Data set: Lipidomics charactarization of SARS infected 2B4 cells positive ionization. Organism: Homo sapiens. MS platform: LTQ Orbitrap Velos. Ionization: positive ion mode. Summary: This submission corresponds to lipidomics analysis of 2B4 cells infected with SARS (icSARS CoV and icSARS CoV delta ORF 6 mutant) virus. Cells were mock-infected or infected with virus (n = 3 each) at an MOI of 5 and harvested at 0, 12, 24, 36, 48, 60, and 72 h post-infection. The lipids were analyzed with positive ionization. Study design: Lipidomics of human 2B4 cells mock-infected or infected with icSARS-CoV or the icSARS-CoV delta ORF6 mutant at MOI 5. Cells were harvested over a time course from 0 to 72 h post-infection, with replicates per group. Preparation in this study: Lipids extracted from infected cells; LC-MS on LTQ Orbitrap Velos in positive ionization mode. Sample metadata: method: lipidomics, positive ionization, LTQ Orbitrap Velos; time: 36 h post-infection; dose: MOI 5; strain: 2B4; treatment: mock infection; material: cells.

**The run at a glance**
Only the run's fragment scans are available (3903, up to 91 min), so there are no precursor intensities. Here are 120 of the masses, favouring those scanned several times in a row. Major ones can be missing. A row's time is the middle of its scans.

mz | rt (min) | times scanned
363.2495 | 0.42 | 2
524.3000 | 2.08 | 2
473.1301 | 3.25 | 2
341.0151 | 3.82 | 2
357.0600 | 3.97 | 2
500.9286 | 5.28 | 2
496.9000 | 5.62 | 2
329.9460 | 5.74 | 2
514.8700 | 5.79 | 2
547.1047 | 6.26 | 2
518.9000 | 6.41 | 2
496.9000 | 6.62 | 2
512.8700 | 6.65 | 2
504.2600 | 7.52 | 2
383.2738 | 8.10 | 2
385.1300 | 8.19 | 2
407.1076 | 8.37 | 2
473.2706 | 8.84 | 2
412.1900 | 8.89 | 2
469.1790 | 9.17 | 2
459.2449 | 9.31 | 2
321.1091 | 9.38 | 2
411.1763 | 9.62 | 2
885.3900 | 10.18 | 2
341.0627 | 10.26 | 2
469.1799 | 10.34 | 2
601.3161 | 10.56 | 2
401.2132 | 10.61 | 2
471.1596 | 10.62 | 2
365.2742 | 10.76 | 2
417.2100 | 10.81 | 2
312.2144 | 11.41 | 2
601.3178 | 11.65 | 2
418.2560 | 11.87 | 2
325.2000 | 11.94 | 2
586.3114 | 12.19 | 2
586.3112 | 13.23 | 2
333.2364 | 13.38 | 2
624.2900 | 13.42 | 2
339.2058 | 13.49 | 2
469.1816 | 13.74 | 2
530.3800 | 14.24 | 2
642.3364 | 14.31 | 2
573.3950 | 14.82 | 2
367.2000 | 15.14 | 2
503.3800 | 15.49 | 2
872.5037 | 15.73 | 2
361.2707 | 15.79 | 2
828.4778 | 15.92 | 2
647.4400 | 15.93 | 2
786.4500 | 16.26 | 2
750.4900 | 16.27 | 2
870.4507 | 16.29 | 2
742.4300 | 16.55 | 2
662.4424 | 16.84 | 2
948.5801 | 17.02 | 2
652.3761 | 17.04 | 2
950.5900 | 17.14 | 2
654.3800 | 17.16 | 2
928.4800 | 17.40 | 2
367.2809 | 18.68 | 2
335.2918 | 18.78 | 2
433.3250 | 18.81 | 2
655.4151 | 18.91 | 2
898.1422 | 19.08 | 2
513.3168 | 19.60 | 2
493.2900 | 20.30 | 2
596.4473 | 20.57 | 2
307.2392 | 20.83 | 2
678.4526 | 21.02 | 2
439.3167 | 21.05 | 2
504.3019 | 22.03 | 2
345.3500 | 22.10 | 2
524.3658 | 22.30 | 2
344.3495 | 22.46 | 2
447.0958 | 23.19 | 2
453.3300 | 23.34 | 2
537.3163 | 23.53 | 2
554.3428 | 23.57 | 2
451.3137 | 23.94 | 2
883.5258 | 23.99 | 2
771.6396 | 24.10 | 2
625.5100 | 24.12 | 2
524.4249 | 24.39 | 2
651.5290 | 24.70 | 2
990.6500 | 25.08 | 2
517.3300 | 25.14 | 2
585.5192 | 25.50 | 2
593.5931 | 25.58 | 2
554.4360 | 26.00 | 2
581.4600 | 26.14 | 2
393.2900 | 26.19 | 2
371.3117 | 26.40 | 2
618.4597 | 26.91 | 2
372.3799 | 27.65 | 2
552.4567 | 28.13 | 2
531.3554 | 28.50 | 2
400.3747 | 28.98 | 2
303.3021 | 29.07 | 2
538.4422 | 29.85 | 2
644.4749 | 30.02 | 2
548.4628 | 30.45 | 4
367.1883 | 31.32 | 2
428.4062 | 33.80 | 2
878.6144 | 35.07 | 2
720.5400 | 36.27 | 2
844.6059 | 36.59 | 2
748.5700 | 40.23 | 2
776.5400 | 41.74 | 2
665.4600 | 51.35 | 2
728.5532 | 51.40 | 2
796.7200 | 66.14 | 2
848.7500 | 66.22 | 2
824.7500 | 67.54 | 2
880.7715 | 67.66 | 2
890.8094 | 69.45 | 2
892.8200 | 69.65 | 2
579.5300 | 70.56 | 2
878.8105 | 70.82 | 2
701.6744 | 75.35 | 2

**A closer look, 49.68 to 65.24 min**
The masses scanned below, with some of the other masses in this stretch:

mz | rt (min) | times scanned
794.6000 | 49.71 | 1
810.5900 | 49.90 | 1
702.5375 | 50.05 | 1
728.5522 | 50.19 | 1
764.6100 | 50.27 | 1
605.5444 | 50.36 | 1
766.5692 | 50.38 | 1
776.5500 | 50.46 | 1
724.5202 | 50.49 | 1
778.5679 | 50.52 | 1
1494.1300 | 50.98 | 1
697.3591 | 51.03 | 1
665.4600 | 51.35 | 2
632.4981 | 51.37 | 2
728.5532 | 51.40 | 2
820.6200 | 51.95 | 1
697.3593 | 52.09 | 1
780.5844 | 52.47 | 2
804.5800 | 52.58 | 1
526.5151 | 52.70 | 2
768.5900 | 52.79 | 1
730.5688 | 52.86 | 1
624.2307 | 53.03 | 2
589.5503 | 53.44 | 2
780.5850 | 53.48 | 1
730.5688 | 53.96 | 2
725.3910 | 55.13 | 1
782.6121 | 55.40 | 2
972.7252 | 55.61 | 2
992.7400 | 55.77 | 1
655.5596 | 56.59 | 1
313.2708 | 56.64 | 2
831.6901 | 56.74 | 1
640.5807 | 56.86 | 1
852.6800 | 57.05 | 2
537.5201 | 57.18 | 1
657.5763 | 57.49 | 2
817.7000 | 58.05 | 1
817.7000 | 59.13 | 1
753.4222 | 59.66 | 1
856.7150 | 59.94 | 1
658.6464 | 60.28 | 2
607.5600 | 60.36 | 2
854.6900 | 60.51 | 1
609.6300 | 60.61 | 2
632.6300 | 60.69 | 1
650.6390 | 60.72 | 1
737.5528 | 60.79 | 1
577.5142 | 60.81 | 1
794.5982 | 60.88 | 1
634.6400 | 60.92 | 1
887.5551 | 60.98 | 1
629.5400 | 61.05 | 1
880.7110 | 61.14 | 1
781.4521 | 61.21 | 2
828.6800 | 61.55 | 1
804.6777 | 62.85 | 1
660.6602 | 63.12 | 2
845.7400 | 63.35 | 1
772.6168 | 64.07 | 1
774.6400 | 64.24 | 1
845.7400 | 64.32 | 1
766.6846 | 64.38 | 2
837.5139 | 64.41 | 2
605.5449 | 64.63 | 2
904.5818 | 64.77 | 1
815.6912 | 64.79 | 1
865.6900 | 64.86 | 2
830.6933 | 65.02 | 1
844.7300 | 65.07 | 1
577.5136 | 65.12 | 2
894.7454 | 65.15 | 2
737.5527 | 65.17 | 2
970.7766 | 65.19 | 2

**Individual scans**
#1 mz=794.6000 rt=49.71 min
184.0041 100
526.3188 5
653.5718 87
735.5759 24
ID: Ion formula probably C46H85NO7P+. This scan alone may not settle the call.

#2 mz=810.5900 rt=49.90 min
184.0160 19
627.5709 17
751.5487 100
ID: Ion formula probably C46H85NO8P+. This scan alone may not settle the call.

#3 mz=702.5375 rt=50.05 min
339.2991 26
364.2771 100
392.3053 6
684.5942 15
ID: Ion formula probably C39H77NO7P+. This scan alone may not settle the call.

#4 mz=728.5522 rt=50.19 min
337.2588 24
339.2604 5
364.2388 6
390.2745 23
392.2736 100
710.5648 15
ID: Ion formula probably C41H79NO7P+.

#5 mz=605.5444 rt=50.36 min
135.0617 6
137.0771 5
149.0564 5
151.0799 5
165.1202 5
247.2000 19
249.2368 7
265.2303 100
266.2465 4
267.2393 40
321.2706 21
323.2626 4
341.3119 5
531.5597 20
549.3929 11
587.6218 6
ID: Composition C39H73O4+; not identified further. This scan alone may not settle the call.

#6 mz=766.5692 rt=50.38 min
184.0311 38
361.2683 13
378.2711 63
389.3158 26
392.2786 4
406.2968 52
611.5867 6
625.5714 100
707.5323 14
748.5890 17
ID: Ion formula probably C44H81NO7P+. This scan alone may not settle the call.

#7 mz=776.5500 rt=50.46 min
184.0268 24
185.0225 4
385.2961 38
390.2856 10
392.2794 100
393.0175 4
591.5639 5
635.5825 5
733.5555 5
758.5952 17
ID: Ion formula probably C45H79NO7P+. (p = 0.87). Likely class: Glycerophospholipids. This scan alone may not settle the call.
Annotated peaks:
- 385.2961 C25H39NO2+•
- 184.0268 C8H9O3P+•

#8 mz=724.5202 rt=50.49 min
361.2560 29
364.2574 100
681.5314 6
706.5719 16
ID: Ion formula probably C41H75NO7P+. (p = 0.86).
Annotated peaks:
- 364.2574 C18H39NO4P+

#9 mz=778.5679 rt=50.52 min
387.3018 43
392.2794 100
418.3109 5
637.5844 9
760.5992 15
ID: Ion formula probably C45H81NO7P+. (p = 0.70).
Annotated peaks:
- 637.5844 C44H77O2+
- 387.3018 C29H39+

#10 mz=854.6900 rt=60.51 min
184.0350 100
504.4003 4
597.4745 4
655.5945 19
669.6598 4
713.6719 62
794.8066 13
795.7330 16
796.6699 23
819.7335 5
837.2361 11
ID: Tentatively the lipid PE O-43:0 (C48H98NO7P, [M+Na]+). Another ion of the same compound would help confirm this. (p = 0.60).
Annotated peaks:
- 713.6719 C46H90NaO3+

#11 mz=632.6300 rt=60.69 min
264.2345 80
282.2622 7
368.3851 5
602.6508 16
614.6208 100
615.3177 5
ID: Tentatively the lipid Cer 42:1;O2 (C42H83NO3, [M+H-H2O]+). This scan alone may not settle the call. (p = 0.54).
Annotated peaks:
- 614.6208 C42H80NO+
- 368.3851 C24H50NO+

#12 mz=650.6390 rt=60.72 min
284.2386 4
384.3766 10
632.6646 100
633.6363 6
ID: Ion formula probably C42H84NO3+. This scan alone may not settle the call.

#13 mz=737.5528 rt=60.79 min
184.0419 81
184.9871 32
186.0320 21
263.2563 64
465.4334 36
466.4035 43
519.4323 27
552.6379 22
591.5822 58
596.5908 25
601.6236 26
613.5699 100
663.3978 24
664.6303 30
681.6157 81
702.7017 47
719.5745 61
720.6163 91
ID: Ion formula probably C42H78N2O6P+. This scan alone may not settle the call.

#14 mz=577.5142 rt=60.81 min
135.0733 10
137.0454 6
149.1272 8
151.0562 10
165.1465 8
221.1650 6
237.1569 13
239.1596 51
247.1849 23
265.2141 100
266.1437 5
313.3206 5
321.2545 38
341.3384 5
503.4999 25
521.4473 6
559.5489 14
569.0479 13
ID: Ion formula probably C37H69O4+.

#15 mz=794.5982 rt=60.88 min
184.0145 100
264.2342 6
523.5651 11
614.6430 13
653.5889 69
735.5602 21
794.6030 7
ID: Ion formula probably C44H86NNaO7P+.

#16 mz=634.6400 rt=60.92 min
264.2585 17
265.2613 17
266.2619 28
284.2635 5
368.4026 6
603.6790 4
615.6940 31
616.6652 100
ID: Reads as inorganic or metal-containing ion. This scan alone may not settle the call. (p = 0.78)

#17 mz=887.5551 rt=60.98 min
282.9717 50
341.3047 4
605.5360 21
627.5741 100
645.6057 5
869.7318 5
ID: Composition C45H85NaO13P+; not identified further. This scan alone may not settle the call.

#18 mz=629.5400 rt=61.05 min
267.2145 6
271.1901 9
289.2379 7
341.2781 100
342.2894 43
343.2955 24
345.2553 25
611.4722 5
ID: Ranked ion formulas (unconfirmed): C36H73N2O6+, score 0.15.

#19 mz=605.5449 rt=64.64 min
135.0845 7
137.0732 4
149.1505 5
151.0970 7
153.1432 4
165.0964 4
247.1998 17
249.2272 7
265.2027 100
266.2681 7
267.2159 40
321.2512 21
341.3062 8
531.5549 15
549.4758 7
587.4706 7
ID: Composition C39H73O4+; not identified further. This scan alone may not settle the call.

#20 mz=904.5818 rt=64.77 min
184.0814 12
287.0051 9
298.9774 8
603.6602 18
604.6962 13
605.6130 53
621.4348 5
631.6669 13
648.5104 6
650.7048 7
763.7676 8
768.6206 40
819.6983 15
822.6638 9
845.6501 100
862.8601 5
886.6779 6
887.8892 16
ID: Ion formula probably C47H87NO13P+. This scan alone may not settle the call.

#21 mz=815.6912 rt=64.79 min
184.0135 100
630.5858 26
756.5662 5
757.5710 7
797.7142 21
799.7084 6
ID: Probably SM 42:1;O2, C47H95N2O6P, as [M+H]+. This scan alone may not settle the call. (p = 0.72).
Annotated peaks:
- 184.0135 C7H7NO3P+

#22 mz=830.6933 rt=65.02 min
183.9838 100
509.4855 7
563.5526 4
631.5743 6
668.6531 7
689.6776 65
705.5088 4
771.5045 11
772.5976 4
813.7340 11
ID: Ion formula probably C48H97NO7P+. Much of the strong signal is not assigned to this ion.

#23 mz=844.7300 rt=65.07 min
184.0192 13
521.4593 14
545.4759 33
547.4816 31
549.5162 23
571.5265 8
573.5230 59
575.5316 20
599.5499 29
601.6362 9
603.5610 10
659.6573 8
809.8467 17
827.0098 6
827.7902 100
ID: Ion formula probably C53H98NO6+. This scan alone may not settle the call.

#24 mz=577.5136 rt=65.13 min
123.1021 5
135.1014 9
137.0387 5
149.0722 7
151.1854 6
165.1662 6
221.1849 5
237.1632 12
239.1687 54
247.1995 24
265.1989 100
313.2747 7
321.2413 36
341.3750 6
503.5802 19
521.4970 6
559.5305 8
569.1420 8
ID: Composition C37H69O4+; not identified further. This scan alone may not settle the call.

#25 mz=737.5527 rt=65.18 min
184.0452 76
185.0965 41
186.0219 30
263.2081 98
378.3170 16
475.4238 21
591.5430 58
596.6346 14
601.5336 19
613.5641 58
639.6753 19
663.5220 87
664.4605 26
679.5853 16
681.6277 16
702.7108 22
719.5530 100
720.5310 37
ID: Ion formula probably C42H78N2O6P+. This scan alone may not settle the call.

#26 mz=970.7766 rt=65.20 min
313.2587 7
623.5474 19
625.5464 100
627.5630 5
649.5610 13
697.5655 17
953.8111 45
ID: Ion formula probably C63H104NO6+. This scan alone may not settle the call.

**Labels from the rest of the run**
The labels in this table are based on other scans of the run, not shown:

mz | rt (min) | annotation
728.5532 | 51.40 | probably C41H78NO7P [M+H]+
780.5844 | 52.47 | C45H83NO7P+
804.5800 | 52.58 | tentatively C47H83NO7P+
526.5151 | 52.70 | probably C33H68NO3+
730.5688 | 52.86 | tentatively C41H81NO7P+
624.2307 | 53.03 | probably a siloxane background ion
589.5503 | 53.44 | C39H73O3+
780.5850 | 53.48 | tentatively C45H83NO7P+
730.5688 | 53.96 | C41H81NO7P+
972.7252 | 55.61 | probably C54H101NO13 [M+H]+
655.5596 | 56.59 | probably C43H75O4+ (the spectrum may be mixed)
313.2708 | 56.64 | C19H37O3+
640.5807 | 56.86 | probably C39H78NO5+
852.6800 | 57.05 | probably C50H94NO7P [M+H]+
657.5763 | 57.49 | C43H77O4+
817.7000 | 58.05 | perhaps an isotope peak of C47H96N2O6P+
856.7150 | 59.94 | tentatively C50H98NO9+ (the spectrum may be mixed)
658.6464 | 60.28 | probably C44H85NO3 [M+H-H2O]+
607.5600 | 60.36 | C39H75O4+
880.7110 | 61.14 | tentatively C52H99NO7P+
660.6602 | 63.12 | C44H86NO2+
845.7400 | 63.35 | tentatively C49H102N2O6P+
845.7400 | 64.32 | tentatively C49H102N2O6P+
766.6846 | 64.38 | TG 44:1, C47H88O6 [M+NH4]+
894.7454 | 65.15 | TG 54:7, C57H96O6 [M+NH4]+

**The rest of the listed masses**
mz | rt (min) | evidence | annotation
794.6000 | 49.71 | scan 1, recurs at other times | tentatively C46H85NO7P+ (perhaps background, or a peak's tail)
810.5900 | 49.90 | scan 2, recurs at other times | tentatively C46H85NO8P+ (perhaps background, or a peak's tail)
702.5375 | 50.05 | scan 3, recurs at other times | tentatively C39H77NO7P+ (perhaps background, or a peak's tail)
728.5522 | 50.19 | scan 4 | tentatively C41H79NO7P+
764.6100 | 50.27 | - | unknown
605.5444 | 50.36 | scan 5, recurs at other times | probably C39H73O4+ (perhaps background, or a peak's tail)
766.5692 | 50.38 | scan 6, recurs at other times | tentatively C44H81NO7P+ (perhaps background, or a peak's tail)
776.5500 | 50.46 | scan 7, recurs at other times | tentatively C45H79NO7P+ (perhaps background, or a peak's tail)
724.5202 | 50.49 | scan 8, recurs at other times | tentatively C41H75NO7P+ (perhaps background, or a peak's tail)
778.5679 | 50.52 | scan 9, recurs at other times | tentatively C45H81NO7P+ (perhaps background, or a peak's tail)
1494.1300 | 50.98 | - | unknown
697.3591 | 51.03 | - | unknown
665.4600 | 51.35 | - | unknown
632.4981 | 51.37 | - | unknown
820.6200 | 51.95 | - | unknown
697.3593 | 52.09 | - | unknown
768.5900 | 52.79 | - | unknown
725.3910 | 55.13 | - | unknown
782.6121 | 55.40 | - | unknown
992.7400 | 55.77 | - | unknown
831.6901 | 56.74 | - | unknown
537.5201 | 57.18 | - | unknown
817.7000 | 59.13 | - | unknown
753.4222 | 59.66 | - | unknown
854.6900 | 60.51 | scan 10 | tentatively PE O-43:0, C48H98NO7P [M+Na]+
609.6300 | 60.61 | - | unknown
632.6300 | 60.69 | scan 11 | tentatively Cer 42:1;O2, C42H83NO3 [M+H-H2O]+
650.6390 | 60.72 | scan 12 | tentatively C42H84NO3+
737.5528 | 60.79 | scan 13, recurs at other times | tentatively C42H78N2O6P+ (perhaps background, or a peak's tail)
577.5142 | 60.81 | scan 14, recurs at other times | tentatively C37H69O4+ (perhaps background, or a peak's tail)
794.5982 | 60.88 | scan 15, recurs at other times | tentatively C44H86NNaO7P+ (perhaps background, or a peak's tail)
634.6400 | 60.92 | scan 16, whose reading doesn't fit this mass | unknown
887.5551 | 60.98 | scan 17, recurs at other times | probably C45H85NaO13P+ (perhaps background, or a peak's tail)
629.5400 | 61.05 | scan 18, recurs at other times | unknown (perhaps background, or a peak's tail)
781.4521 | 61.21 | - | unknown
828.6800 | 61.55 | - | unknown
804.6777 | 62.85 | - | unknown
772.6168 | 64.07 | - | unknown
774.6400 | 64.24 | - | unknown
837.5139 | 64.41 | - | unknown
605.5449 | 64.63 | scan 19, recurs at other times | probably C39H73O4+ (perhaps background, or a peak's tail)
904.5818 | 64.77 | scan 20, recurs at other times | tentatively C47H87NO13P+ (perhaps background, or a peak's tail)
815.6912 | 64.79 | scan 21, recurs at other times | likely SM 42:1;O2, C47H95N2O6P [M+H]+ (perhaps background, or a peak's tail)
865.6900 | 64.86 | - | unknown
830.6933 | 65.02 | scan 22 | tentatively C48H97NO7P+ (the spectrum may be mixed)
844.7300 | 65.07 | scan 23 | tentatively C53H98NO6+
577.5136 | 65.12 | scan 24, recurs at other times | probably C37H69O4+ (perhaps background, or a peak's tail)
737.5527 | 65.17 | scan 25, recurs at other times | tentatively C42H78N2O6P+ (perhaps background, or a peak's tail)
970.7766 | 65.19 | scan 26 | tentatively C63H104NO6+